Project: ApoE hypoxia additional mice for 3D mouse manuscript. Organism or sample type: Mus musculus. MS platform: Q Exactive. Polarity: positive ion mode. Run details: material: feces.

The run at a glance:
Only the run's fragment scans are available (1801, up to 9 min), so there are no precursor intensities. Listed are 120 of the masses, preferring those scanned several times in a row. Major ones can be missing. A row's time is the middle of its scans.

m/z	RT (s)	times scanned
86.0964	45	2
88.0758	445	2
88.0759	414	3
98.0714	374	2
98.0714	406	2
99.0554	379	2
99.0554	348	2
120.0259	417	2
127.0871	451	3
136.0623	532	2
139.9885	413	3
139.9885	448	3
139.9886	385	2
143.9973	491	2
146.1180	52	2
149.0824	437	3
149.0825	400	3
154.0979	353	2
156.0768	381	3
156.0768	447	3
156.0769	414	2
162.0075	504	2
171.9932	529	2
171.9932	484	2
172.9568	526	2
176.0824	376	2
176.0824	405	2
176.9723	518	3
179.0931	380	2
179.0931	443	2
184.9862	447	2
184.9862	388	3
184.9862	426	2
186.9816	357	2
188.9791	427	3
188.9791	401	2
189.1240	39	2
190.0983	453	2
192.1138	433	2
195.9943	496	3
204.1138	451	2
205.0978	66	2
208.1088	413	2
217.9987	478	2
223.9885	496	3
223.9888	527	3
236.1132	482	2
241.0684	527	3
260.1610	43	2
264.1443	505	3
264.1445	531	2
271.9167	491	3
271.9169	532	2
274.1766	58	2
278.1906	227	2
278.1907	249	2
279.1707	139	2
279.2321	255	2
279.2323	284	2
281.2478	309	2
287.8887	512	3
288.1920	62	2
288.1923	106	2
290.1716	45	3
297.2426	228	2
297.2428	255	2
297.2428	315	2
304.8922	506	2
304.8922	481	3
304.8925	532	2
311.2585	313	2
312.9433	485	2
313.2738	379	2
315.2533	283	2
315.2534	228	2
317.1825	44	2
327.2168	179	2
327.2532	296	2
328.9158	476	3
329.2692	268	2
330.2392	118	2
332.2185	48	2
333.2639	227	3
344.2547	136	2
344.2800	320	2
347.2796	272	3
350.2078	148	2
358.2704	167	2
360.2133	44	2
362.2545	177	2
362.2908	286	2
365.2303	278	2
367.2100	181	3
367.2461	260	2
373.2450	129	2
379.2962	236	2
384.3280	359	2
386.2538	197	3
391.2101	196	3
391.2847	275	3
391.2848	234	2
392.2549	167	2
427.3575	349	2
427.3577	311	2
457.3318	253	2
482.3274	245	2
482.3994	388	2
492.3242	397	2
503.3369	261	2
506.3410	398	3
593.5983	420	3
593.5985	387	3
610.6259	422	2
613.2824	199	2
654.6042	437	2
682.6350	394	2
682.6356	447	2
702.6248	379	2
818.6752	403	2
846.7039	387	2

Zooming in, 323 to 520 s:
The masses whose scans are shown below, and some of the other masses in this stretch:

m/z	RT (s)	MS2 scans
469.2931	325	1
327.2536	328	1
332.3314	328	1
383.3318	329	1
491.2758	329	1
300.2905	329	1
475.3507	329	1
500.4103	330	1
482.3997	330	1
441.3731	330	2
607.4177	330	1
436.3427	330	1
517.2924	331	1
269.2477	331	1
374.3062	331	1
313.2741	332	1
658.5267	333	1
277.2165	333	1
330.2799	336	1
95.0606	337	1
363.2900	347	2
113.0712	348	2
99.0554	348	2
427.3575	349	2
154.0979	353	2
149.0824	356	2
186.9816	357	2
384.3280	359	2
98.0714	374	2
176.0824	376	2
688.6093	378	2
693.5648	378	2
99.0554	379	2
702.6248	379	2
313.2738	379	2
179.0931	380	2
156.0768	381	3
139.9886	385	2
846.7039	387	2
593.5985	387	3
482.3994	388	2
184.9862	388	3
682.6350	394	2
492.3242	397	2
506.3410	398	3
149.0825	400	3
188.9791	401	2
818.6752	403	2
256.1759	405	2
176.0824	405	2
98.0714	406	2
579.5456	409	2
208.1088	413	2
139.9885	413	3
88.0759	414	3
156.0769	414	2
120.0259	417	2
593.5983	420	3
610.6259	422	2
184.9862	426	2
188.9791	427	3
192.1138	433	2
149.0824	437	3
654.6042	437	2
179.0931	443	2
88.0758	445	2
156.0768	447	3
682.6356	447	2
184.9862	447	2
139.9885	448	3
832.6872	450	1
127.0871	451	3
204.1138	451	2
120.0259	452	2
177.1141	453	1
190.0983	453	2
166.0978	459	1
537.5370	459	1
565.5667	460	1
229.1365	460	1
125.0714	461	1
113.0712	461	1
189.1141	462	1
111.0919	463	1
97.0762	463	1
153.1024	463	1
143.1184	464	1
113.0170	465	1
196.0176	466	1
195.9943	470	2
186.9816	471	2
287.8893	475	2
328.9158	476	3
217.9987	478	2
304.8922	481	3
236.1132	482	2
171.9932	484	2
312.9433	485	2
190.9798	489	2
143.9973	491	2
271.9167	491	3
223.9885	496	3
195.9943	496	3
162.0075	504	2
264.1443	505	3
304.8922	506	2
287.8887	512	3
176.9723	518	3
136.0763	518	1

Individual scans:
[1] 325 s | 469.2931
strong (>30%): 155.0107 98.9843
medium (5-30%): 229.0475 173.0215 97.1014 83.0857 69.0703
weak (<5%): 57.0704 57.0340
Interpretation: Lipid LPG O-16:1 (C22H45O8P, [M+H]+); chains and positions are not fixed. (p = 0.93).
Annotated peaks:
- m/z 57.0340 C3H5O+
- m/z 57.0704 C4H9+
- m/z 69.0703 C5H9+
- m/z 83.0857 C6H11+
- m/z 97.1014 C7H13+
- m/z 98.9843 H4O4P+
- m/z 155.0107 C3H8O5P+
- m/z 173.0215 C3H10O6P+
- m/z 229.0475 C6H14O7P+

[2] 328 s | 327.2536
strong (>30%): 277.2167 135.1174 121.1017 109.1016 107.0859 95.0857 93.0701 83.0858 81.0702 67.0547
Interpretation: Composition C19H35O4+; not identified further. (p = 1.00).
Annotated peaks:
- m/z 67.0547 C5H7+
- m/z 81.0702 C6H9+
- m/z 83.0858 C6H11+
- m/z 93.0701 C7H9+
- m/z 95.0857 C7H11+
- m/z 107.0859 C8H11+
- m/z 109.1016 C8H13+
- m/z 121.1017 C9H13+
- m/z 135.1174 C10H15+ loss of C9H20O4
- m/z 277.2167 C18H29O2+

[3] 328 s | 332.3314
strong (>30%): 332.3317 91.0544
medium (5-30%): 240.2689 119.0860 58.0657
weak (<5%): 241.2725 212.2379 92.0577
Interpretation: [M]+ of C23H42N: Benzyl-dimethyl-tetradecylammonium, CCCCCCCCCCCCCC[N+](C)(C)Cc1ccccc1, or an isomer much like it. (p = 0.94). Class: Benzene and substituted derivatives.
Annotated peaks:
- m/z 58.0657 C3H8N+
- m/z 91.0544 C7H7+
- m/z 119.0860 C9H11+
- m/z 212.2379 C14H30N+ loss of C9H12
- m/z 240.2689 C16H34N+ loss of C7H8
- m/z 332.3317 C23H42N+ precursor

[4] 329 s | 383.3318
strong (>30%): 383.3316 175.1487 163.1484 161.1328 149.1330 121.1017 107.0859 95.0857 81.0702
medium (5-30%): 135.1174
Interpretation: Composition C27H43O+; not identified further. (p = 0.99).
Annotated peaks:
- m/z 81.0702 C6H9+
- m/z 95.0857 C7H11+
- m/z 107.0859 C8H11+
- m/z 121.1017 C9H13+
- m/z 135.1174 C10H15+
- m/z 149.1330 C11H17+
- m/z 161.1328 C12H17+
- m/z 163.1484 C12H19+
- m/z 175.1487 C13H19+
- m/z 383.3316 C27H43O+ precursor

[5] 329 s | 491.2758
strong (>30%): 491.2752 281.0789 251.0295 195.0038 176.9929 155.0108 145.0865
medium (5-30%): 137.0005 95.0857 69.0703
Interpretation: Comes out with scan 1, and together they fit one molecule, C22H45O8P, as [M+H]+ there and [M+Na]+ here. Likely the lipid LPG O-16:1 (C22H45O8P, [M+Na]+). This ion alone may not settle the call. (p = 0.73).
Annotated peaks:
- m/z 69.0703 C5H9+
- m/z 95.0857 C7H11+
- m/z 145.0865 C7H13O3+
- m/z 176.9929 C3H7NaO5P+
- m/z 195.0038 C3H9NaO6P+
- m/z 251.0295 C6H13NaO7P+
- m/z 281.0789 C10H18O7P+
- m/z 491.2752 C22H45NaO8P+ precursor

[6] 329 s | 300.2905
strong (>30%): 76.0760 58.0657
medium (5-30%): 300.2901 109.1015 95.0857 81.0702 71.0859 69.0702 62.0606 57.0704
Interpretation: Likely formula C18H37NO2 ([M+H]+, ion C18H38NO2+). (p = 0.99). Class: Fatty Acyls.
Annotated peaks:
- m/z 57.0704 C4H9+
- m/z 58.0657 C3H8N+
- m/z 62.0606 C2H8NO+
- m/z 69.0702 C5H9+
- m/z 71.0859 C5H11+
- m/z 76.0760 C3H10NO+
- m/z 81.0702 C6H9+
- m/z 95.0857 C7H11+
- m/z 109.1015 C8H13+
- m/z 300.2901 C18H38NO2+ precursor

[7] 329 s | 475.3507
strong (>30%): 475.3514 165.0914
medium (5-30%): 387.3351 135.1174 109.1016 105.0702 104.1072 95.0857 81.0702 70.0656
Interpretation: Small ions: 135.1174 C10H15+, 109.1016 C8H13+, 105.0702 C8H9+, 104.1072 C5H14NO+, 95.0857 C7H11+, 81.0702 C6H9+, 70.0656 C4H8N+. Commonly read as 104.1072 (choline), 70.0656 (proline immonium), though other structures fit. Ranked ion formulas (unconfirmed): C23H47N4O6+ 0.10.

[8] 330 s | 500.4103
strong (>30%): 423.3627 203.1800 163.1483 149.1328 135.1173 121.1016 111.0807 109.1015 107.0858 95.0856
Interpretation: Best ion formula, uncertain: C32H54NO3+. (p = 0.76).
Annotated peaks:
- m/z 95.0856 C7H11+
- m/z 107.0858 C8H11+
- m/z 109.1015 C8H13+
- m/z 111.0807 C7H11O+
- m/z 121.1016 C9H13+
- m/z 135.1173 C10H15+
- m/z 149.1328 C11H17+
- m/z 163.1483 C12H19+
- m/z 203.1800 C15H23+
- m/z 423.3627 C30H47O+ loss of C2H7NO2

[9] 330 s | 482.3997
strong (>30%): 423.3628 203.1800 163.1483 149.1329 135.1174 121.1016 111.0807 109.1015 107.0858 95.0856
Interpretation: Best ion formula, uncertain: C32H52NO2+. This ion alone may not settle the call. (p = 0.86).
Annotated peaks:
- m/z 95.0856 C7H11+
- m/z 107.0858 C8H11+
- m/z 109.1015 C8H13+
- m/z 111.0807 C7H11O+
- m/z 121.1016 C9H13+
- m/z 135.1174 C10H15+
- m/z 149.1329 C11H17+
- m/z 163.1483 C12H19+
- m/z 203.1800 C15H23+
- m/z 423.3628 C30H47O+ loss of C2H5NO

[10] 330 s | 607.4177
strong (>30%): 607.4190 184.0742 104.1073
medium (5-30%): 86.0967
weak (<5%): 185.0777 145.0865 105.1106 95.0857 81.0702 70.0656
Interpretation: Small ions: 145.0865 C7H13O3+, 104.1073 C5H14NO+, 95.0857 C7H11+, 86.0967 C5H12N+, 81.0702 C6H9+, 70.0656 C4H8N+. Commonly read as 104.1073 (choline), though other structures fit.

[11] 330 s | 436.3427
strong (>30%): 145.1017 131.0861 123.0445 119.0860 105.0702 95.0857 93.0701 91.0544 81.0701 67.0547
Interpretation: Tentatively the lipid MG 23:5 (C26H42O4, [M+NH4]+). (p = 0.64).
Annotated peaks:
- m/z 67.0547 C5H7+
- m/z 81.0701 C6H9+
- m/z 91.0544 C7H7+
- m/z 93.0701 C7H9+
- m/z 95.0857 C7H11+
- m/z 105.0702 C8H9+
- m/z 119.0860 C9H11+
- m/z 123.0445 C7H7O2+
- m/z 131.0861 C10H11+
- m/z 145.1017 C11H13+

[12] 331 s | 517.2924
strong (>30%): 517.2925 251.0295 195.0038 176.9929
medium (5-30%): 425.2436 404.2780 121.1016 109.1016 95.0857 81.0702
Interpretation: Tentatively the lipid LPG O-18:2 (C24H47O8P, [M+Na]+). (p = 0.62).
Annotated peaks:
- m/z 81.0702 C6H9+
- m/z 95.0857 C7H11+
- m/z 109.1016 C8H13+
- m/z 121.1016 C9H13+
- m/z 176.9929 C3H7NaO5P+
- m/z 195.0038 C3H9NaO6P+
- m/z 251.0295 C6H13NaO7P+
- m/z 425.2436 C21H39NaO5P+ loss of C3H8O3
- m/z 517.2925 C24H47NaO8P+ precursor

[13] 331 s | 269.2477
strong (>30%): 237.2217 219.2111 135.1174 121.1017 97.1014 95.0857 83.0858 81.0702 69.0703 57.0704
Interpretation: Composition C17H33O2+; not identified further. (p = 1.00). Class: Fatty Acyls.
Annotated peaks:
- m/z 57.0704 C4H9+
- m/z 69.0703 C5H9+
- m/z 81.0702 C6H9+ loss of C11H24O2
- m/z 83.0858 C6H11+ loss of C11H22O2
- m/z 95.0857 C7H11+ loss of C10H22O2
- m/z 97.1014 C7H13+ loss of C10H20O2
- m/z 121.1017 C9H13+
- m/z 135.1174 C10H15+
- m/z 219.2111 C16H27+
- m/z 237.2217 C16H29O+ loss of CH4O
Possible structures for C17H34O3 [M+H-H2O]+ (probability):
- methyl 7-hydroxyhexadecanoate, CCCCCCCCCC(O)CCCCCC(=O)OC: 7%
- methyl 10-hydroxyhexadecanoate, CCCCCCC(O)CCCCCCCCC(=O)OC: 7%
- methyl 8-hydroxyhexadecanoate, CCCCCCCCC(O)CCCCCCC(=O)OC: 6%
- methyl 6-hydroxyhexadecanoate, CCCCCCCCCCC(O)CCCCC(=O)OC: 5%
- methyl 9-hydroxyhexadecanoate, CCCCCCCC(O)CCCCCCCC(=O)OC: 3%
- not listed: 72%

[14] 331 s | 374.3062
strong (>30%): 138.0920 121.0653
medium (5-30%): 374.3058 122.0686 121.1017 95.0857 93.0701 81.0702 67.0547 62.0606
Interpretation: Composition C24H40NO2+; not identified further. (p = 0.98).
Annotated peaks:
- m/z 62.0606 C2H8NO+
- m/z 67.0547 C5H7+
- m/z 81.0702 C6H9+
- m/z 93.0701 C7H9+
- m/z 95.0857 C7H11+
- m/z 121.0653 C8H9O+
- m/z 121.1017 C9H13+
- m/z 138.0920 C8H12NO+
- m/z 374.3058 C24H40NO2+ precursor

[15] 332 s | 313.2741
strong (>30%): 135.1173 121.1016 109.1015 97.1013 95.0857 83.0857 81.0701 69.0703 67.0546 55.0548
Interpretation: Composition C19H37O3+; not identified further. (p = 1.00). Class: Fatty Acyls.
Annotated peaks:
- m/z 55.0548 C4H7+
- m/z 67.0546 C5H7+
- m/z 69.0703 C5H9+
- m/z 81.0701 C6H9+
- m/z 83.0857 C6H11+
- m/z 95.0857 C7H11+
- m/z 97.1013 C7H13+
- m/z 109.1015 C8H13+
- m/z 121.1016 C9H13+
- m/z 135.1173 C10H15+

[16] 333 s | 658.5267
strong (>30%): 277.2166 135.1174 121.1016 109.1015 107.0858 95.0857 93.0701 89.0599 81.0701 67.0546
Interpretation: Composition C37H72NO8+; not identified further. (p = 0.94).
Annotated peaks:
- m/z 67.0546 C5H7+
- m/z 81.0701 C6H9+
- m/z 93.0701 C7H9+
- m/z 95.0857 C7H11+
- m/z 107.0858 C8H11+
- m/z 109.1015 C8H13+
- m/z 121.1016 C9H13+
- m/z 135.1174 C10H15+
- m/z 277.2166 C18H29O2+

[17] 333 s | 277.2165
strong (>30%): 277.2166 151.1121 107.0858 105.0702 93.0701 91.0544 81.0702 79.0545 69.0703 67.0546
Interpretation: Composition C18H29O2+; not identified further. Possibly formed in the source. (p = 1.00).
Annotated peaks:
- m/z 67.0546 C5H7+
- m/z 69.0703 C5H9+
- m/z 79.0545 C6H7+ loss of C12H22O2
- m/z 81.0702 C6H9+ loss of C12H20O2
- m/z 91.0544 C7H7+ loss of C11H22O2
- m/z 93.0701 C7H9+ loss of C11H20O2
- m/z 105.0702 C8H9+ loss of C10H20O2
- m/z 107.0858 C8H11+ loss of C10H18O2
- m/z 151.1121 C10H15O+ loss of C8H14O
- m/z 277.2166 C18H29O2+ precursor

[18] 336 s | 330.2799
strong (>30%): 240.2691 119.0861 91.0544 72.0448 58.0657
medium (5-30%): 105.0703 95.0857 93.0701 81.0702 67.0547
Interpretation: Composition C22H36NO+; not identified further. (p = 0.99).
Annotated peaks:
- m/z 58.0657 C3H8N+
- m/z 67.0547 C5H7+
- m/z 72.0448 C3H6NO+
- m/z 81.0702 C6H9+
- m/z 91.0544 C7H7+
- m/z 93.0701 C7H9+
- m/z 95.0857 C7H11+
- m/z 105.0703 C8H9+
- m/z 119.0861 C9H11+

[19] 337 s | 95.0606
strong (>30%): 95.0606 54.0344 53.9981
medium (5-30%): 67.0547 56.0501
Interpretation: Composition C5H7N2+; not identified further. Possibly formed in the source. (p = 1.00).
Annotated peaks:
- m/z 54.0344 C3H4N+ loss of C2H3N
- m/z 56.0501 C3H6N+ loss of C2HN
- m/z 95.0606 C5H7N2+ precursor

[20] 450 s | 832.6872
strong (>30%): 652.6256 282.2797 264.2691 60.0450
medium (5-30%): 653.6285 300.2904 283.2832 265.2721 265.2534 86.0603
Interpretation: Likely formula C47H93NO10 ([M+H]+, ion C47H94NO10+). (p = 0.98). Class: Sphingolipids.
Annotated peaks:
- m/z 60.0450 C2H6NO+
- m/z 86.0603 C4H8NO+
- m/z 264.2691 C18H34N+
- m/z 265.2534 C18H33O+
- m/z 282.2797 C18H36NO+
- m/z 300.2904 C18H38NO2+
- m/z 652.6256 C41H82NO4+ loss of C6H12O6

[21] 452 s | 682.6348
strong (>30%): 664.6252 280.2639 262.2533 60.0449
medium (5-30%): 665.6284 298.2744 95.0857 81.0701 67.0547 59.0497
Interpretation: Likely formula C42H83NO5 ([M+H]+, ion C42H84NO5+). (p = 0.99).
Annotated peaks:
- m/z 59.0497 C3H7O+
- m/z 60.0449 C2H6NO+
- m/z 67.0547 C5H7+
- m/z 81.0701 C6H9+
- m/z 95.0857 C7H11+
- m/z 262.2533 C18H32N+
- m/z 280.2639 C18H34NO+
- m/z 298.2744 C18H36NO2+
- m/z 664.6252 C42H82NO4+ loss of H2O

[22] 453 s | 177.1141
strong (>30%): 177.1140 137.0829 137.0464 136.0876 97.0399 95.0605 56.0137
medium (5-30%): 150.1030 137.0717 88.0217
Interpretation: Composition C9H13N4+; not identified further. This ion alone may not settle the call. (p = 0.92).
Annotated peaks:
- m/z 95.0605 C5H7N2+ loss of C4H6N2
- m/z 136.0876 C7H10N3+ loss of C2H3N
- m/z 137.0829 C6H9N4+ loss of C3H4
- m/z 150.1030 C8H12N3+ loss of HCN
- m/z 177.1140 C9H13N4+ precursor

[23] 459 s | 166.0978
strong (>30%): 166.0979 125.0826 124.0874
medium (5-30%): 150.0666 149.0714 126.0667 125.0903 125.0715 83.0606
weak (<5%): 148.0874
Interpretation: Composition C8H12N3O+; not identified further. (p = 0.99).
Annotated peaks:
- m/z 83.0606 C4H7N2+ loss of C4H5NO
- m/z 124.0874 C6H10N3+ loss of C2H2O
- m/z 125.0715 C6H9N2O+ loss of C2H3N
- m/z 126.0667 C5H8N3O+ loss of C3H4
- m/z 148.0874 C8H10N3+ loss of H2O
- m/z 149.0714 C8H9N2O+ loss of NH3
- m/z 150.0666 C7H8N3O+ loss of CH4
- m/z 166.0979 C8H12N3O+ precursor

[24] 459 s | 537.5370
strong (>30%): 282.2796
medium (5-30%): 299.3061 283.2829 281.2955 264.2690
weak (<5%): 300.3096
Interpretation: Tentatively N-[2-(hexadecanoylamino)ethyl]hexadecanamide, CCCCCCCCCCCCCCCC(=O)NCCNC(=O)CCCCCCCCCCCCCCC or a related isomer (C34H68N2O2, [M+H]+). (p = 0.68). Class: Fatty Acyls.
Annotated peaks:
- m/z 264.2690 C18H34N+
- m/z 281.2955 C18H37N2+
- m/z 282.2796 C18H36NO+
- m/z 299.3061 C18H39N2O+

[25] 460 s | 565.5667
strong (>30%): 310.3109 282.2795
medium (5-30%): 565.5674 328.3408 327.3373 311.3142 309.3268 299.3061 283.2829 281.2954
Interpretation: Likely N-[2-(hexadecanoylamino)ethyl]octadecanamide, CCCCCCCCCCCCCCCCCC(=O)NCCNC(=O)CCCCCCCCCCCCCCC or a close isomer (C36H72N2O2, [M+H]+). (p = 0.73). Class: Fatty Acyls.
Annotated peaks:
- m/z 281.2954 C18H37N2+
- m/z 282.2795 C18H36NO+
- m/z 299.3061 C18H39N2O+
- m/z 309.3268 C20H41N2+
- m/z 310.3109 C20H40NO+
- m/z 327.3373 C20H43N2O+
- m/z 565.5674 C36H73N2O2+ precursor

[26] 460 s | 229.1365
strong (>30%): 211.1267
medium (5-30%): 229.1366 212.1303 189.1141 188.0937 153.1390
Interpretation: Losses from the precursor: H2O to 211.1267. Small ions: 153.1390 C9H17N2+. Ranked ion formulas (unconfirmed): C11H21N2OS+ 0.37.

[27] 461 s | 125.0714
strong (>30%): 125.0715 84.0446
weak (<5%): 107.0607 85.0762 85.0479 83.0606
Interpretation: Composition C6H9N2O+; not identified further. (p = 1.00).
Annotated peaks:
- m/z 83.0606 C4H7N2+ loss of C2H2O
- m/z 84.0446 C4H6NO+ loss of C2H3N
- m/z 107.0607 C6H7N2+ loss of H2O
- m/z 125.0715 C6H9N2O+ precursor

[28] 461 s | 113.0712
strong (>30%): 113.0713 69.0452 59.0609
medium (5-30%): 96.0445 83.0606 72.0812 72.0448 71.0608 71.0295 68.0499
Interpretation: Composition C5H9N2O+; not identified further. (p = 0.97).
Annotated peaks:
- m/z 59.0609 C2H7N2+ loss of C3H2O
- m/z 68.0499 C4H6N+ loss of CH3NO
- m/z 69.0452 C3H5N2+ loss of C2H4O
- m/z 71.0608 C3H7N2+ loss of C2H2O
- m/z 72.0448 C3H6NO+ loss of C2H3N
- m/z 83.0606 C4H7N2+ loss of CH2O
- m/z 96.0445 C5H6NO+ loss of NH3
- m/z 113.0713 C5H9N2O+ precursor

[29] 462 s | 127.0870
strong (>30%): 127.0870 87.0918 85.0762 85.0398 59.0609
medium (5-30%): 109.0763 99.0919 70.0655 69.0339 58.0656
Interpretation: Composition C6H11N2O+; not identified further. (p = 0.99).
Annotated peaks:
- m/z 58.0656 C3H8N+ loss of C3H3NO
- m/z 59.0609 C2H7N2+ loss of C4H4O
- m/z 69.0339 C4H5O+ loss of C2H6N2
- m/z 70.0655 C4H8N+ loss of C2H3NO
- m/z 85.0398 C3H5N2O+ loss of C3H6
- m/z 85.0762 C4H9N2+ loss of C2H2O
- m/z 99.0919 C5H11N2+ loss of CO
- m/z 109.0763 C6H9N2+ loss of H2O
- m/z 127.0870 C6H11N2O+ precursor

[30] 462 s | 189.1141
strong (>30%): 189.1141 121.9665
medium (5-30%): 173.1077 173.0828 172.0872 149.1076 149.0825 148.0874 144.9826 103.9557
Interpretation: Best ion formula, uncertain: C10H13N4+. This scan alone may not settle the call.

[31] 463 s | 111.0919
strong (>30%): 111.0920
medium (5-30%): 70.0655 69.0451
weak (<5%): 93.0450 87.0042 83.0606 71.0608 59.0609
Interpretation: Composition C6H11N2+; not identified further. (p = 1.00).
Annotated peaks:
- m/z 59.0609 C2H7N2+ loss of C4H4
- m/z 69.0451 C3H5N2+ loss of C3H6
- m/z 70.0655 C4H8N+ loss of C2H3N
- m/z 71.0608 C3H7N2+ loss of C3H4
- m/z 83.0606 C4H7N2+ loss of C2H4
- m/z 111.0920 C6H11N2+ precursor

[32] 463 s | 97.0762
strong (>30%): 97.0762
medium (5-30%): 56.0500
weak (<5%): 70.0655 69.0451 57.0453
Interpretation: Composition C5H9N2+; not identified further. (p = 1.00). Class: Azoles.
Annotated peaks:
- m/z 56.0500 C3H6N+ loss of C2H3N
- m/z 57.0453 C2H5N2+ loss of C3H4
- m/z 69.0451 C3H5N2+ loss of C2H4
- m/z 70.0655 C4H8N+ loss of HCN
- m/z 97.0762 C5H9N2+ precursor

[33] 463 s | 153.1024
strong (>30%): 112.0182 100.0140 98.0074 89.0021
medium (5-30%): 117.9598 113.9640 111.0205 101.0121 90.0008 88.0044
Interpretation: Best ion formula, uncertain: C8H13N2O+. This scan alone may not settle the call. Some main peaks are unassigned, so the spectrum may be mixed.

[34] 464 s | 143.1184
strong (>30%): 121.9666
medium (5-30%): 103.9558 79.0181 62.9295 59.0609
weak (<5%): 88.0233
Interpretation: Small ions: 59.0609 C2H7N2+.

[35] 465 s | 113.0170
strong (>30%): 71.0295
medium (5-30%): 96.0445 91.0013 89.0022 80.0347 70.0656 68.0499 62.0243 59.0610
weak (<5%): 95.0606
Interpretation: Unassigned.

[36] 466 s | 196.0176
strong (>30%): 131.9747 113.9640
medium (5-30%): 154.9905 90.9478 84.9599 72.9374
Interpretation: Likely inorganic or metal-containing ion. (p = 0.80)

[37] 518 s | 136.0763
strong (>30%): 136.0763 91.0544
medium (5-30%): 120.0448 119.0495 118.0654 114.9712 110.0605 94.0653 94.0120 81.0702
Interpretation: Composition C8H10NO+; not identified further. (p = 0.99).
Annotated peaks:
- m/z 81.0702 C6H9+ loss of C2HNO
- m/z 91.0544 C7H7+ loss of CH3NO
- m/z 94.0653 C6H8N+ loss of C2H2O
- m/z 110.0605 C6H8NO+ loss of C2H2
- m/z 118.0654 C8H8N+ loss of H2O
- m/z 119.0495 C8H7O+ loss of NH3
- m/z 120.0448 C7H6NO+ loss of CH4
- m/z 136.0763 C8H10NO+ precursor

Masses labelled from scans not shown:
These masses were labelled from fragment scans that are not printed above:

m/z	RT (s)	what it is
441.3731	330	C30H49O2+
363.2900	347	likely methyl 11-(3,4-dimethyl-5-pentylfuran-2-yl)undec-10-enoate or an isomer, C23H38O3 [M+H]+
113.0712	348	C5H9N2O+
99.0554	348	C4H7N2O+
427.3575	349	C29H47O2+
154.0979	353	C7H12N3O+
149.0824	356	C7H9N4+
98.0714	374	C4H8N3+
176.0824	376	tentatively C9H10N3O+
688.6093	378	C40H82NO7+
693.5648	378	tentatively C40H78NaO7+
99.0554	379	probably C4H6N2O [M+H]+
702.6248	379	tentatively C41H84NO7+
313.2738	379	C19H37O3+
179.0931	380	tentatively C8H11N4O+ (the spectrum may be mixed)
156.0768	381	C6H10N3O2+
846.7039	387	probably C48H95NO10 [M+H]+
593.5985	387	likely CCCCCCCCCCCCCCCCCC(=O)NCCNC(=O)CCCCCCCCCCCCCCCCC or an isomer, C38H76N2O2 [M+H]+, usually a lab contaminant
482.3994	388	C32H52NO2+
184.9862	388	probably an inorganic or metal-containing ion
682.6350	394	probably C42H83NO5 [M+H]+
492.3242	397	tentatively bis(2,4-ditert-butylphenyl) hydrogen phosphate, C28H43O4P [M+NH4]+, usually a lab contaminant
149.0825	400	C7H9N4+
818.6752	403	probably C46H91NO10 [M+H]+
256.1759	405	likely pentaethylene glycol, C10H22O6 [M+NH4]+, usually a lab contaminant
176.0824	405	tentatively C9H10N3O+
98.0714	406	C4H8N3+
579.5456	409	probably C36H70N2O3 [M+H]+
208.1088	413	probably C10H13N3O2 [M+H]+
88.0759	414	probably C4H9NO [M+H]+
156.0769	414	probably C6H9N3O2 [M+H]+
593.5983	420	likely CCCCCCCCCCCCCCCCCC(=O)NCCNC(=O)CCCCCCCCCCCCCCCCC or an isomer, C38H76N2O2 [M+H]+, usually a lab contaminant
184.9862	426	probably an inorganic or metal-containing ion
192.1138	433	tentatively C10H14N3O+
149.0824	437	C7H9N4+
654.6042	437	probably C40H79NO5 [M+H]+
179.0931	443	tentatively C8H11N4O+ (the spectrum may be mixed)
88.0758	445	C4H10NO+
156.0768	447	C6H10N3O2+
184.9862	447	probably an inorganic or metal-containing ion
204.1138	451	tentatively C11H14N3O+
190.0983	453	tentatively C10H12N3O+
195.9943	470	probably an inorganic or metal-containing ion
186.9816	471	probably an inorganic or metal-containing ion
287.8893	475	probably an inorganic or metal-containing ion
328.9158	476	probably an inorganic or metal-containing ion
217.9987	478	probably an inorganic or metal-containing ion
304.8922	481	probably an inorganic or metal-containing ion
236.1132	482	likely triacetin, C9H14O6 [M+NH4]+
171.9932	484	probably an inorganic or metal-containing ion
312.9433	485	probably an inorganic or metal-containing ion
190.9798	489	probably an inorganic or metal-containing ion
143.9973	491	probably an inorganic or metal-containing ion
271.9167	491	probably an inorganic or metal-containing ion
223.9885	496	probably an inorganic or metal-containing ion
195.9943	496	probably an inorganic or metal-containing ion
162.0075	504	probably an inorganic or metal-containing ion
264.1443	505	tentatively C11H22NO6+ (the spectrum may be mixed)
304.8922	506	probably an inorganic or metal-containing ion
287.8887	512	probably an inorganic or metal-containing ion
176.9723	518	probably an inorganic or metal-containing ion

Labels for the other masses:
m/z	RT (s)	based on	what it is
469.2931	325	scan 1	LPG O-16:1, C22H45O8P [M+H]+
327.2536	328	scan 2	C19H35O4+
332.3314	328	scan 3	Benzyl-dimethyl-tetradecylammonium or an isomer, C23H42N [M]+, usually a lab contaminant
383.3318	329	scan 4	C27H43O+
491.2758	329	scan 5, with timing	probably [M+Na]+ of the molecule that gives 469.2931 (LPG O-16:1)
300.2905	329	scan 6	probably C18H37NO2 [M+H]+
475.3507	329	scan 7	unassigned
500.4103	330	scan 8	tentatively C32H54NO3+
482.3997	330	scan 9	tentatively C32H52NO2+
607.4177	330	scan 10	unassigned
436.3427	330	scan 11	tentatively MG 23:5, C26H42O4 [M+NH4]+
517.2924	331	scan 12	tentatively LPG O-18:2, C24H47O8P [M+Na]+
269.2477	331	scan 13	C17H33O2+
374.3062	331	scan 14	C24H40NO2+
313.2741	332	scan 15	C19H37O3+
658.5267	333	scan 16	C37H72NO8+
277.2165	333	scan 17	C18H29O2+
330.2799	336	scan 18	C22H36NO+
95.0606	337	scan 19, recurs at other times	C5H7N2+ (perhaps background, or a peak's tail)
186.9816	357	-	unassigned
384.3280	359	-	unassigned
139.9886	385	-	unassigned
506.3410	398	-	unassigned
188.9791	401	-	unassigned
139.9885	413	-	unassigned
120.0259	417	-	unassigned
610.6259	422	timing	probably [M+NH4]+ of the molecule that gives 593.5983 (C38H76N2O2), usually a lab contaminant
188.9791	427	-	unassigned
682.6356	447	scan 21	probably C42H83NO5 [M+H]+
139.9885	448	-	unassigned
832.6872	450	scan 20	probably C47H93NO10 [M+H]+
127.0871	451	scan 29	C6H11N2O+
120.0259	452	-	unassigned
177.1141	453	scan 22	probably C9H13N4+
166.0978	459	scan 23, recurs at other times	C8H12N3O+ (perhaps background, or a peak's tail)
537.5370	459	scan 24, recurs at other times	tentatively N-[2-(hexadecanoylamino)ethyl]hexadecanamide or an isomer, C34H68N2O2 [M+H]+, usually a lab contaminant (perhaps background, or a peak's tail)
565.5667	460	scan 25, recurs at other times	likely N-[2-(hexadecanoylamino)ethyl]octadecanamide or an isomer, C36H72N2O2 [M+H]+, usually a lab contaminant (perhaps background, or a peak's tail)
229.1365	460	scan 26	unassigned
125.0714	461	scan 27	C6H9N2O+
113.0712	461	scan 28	C5H9N2O+
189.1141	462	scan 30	tentatively C10H13N4+
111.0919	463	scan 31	C6H11N2+
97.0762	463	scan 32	C5H9N2+
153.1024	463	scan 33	tentatively C8H13N2O+ (the spectrum may be mixed)
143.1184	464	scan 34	unassigned
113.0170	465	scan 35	unassigned
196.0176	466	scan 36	probably an inorganic or metal-containing ion
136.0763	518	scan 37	C8H10NO+

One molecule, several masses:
- At 325 s, 2 masses probably come from one molecule, LPG O-16:1 (C22H45O8P): 469.2931 [M+H]+ and 491.2758 [M+Na]+.
- At 420 s, 2 masses probably come from one molecule, likely CCCCCCCCCCCCCCCCCC(=O)NCCNC(=O)CCCCCCCCCCCCCCCCC or an isomer (C38H76N2O2), usually a lab contaminant: 593.5983 [M+H]+ and 610.6259 [M+NH4]+.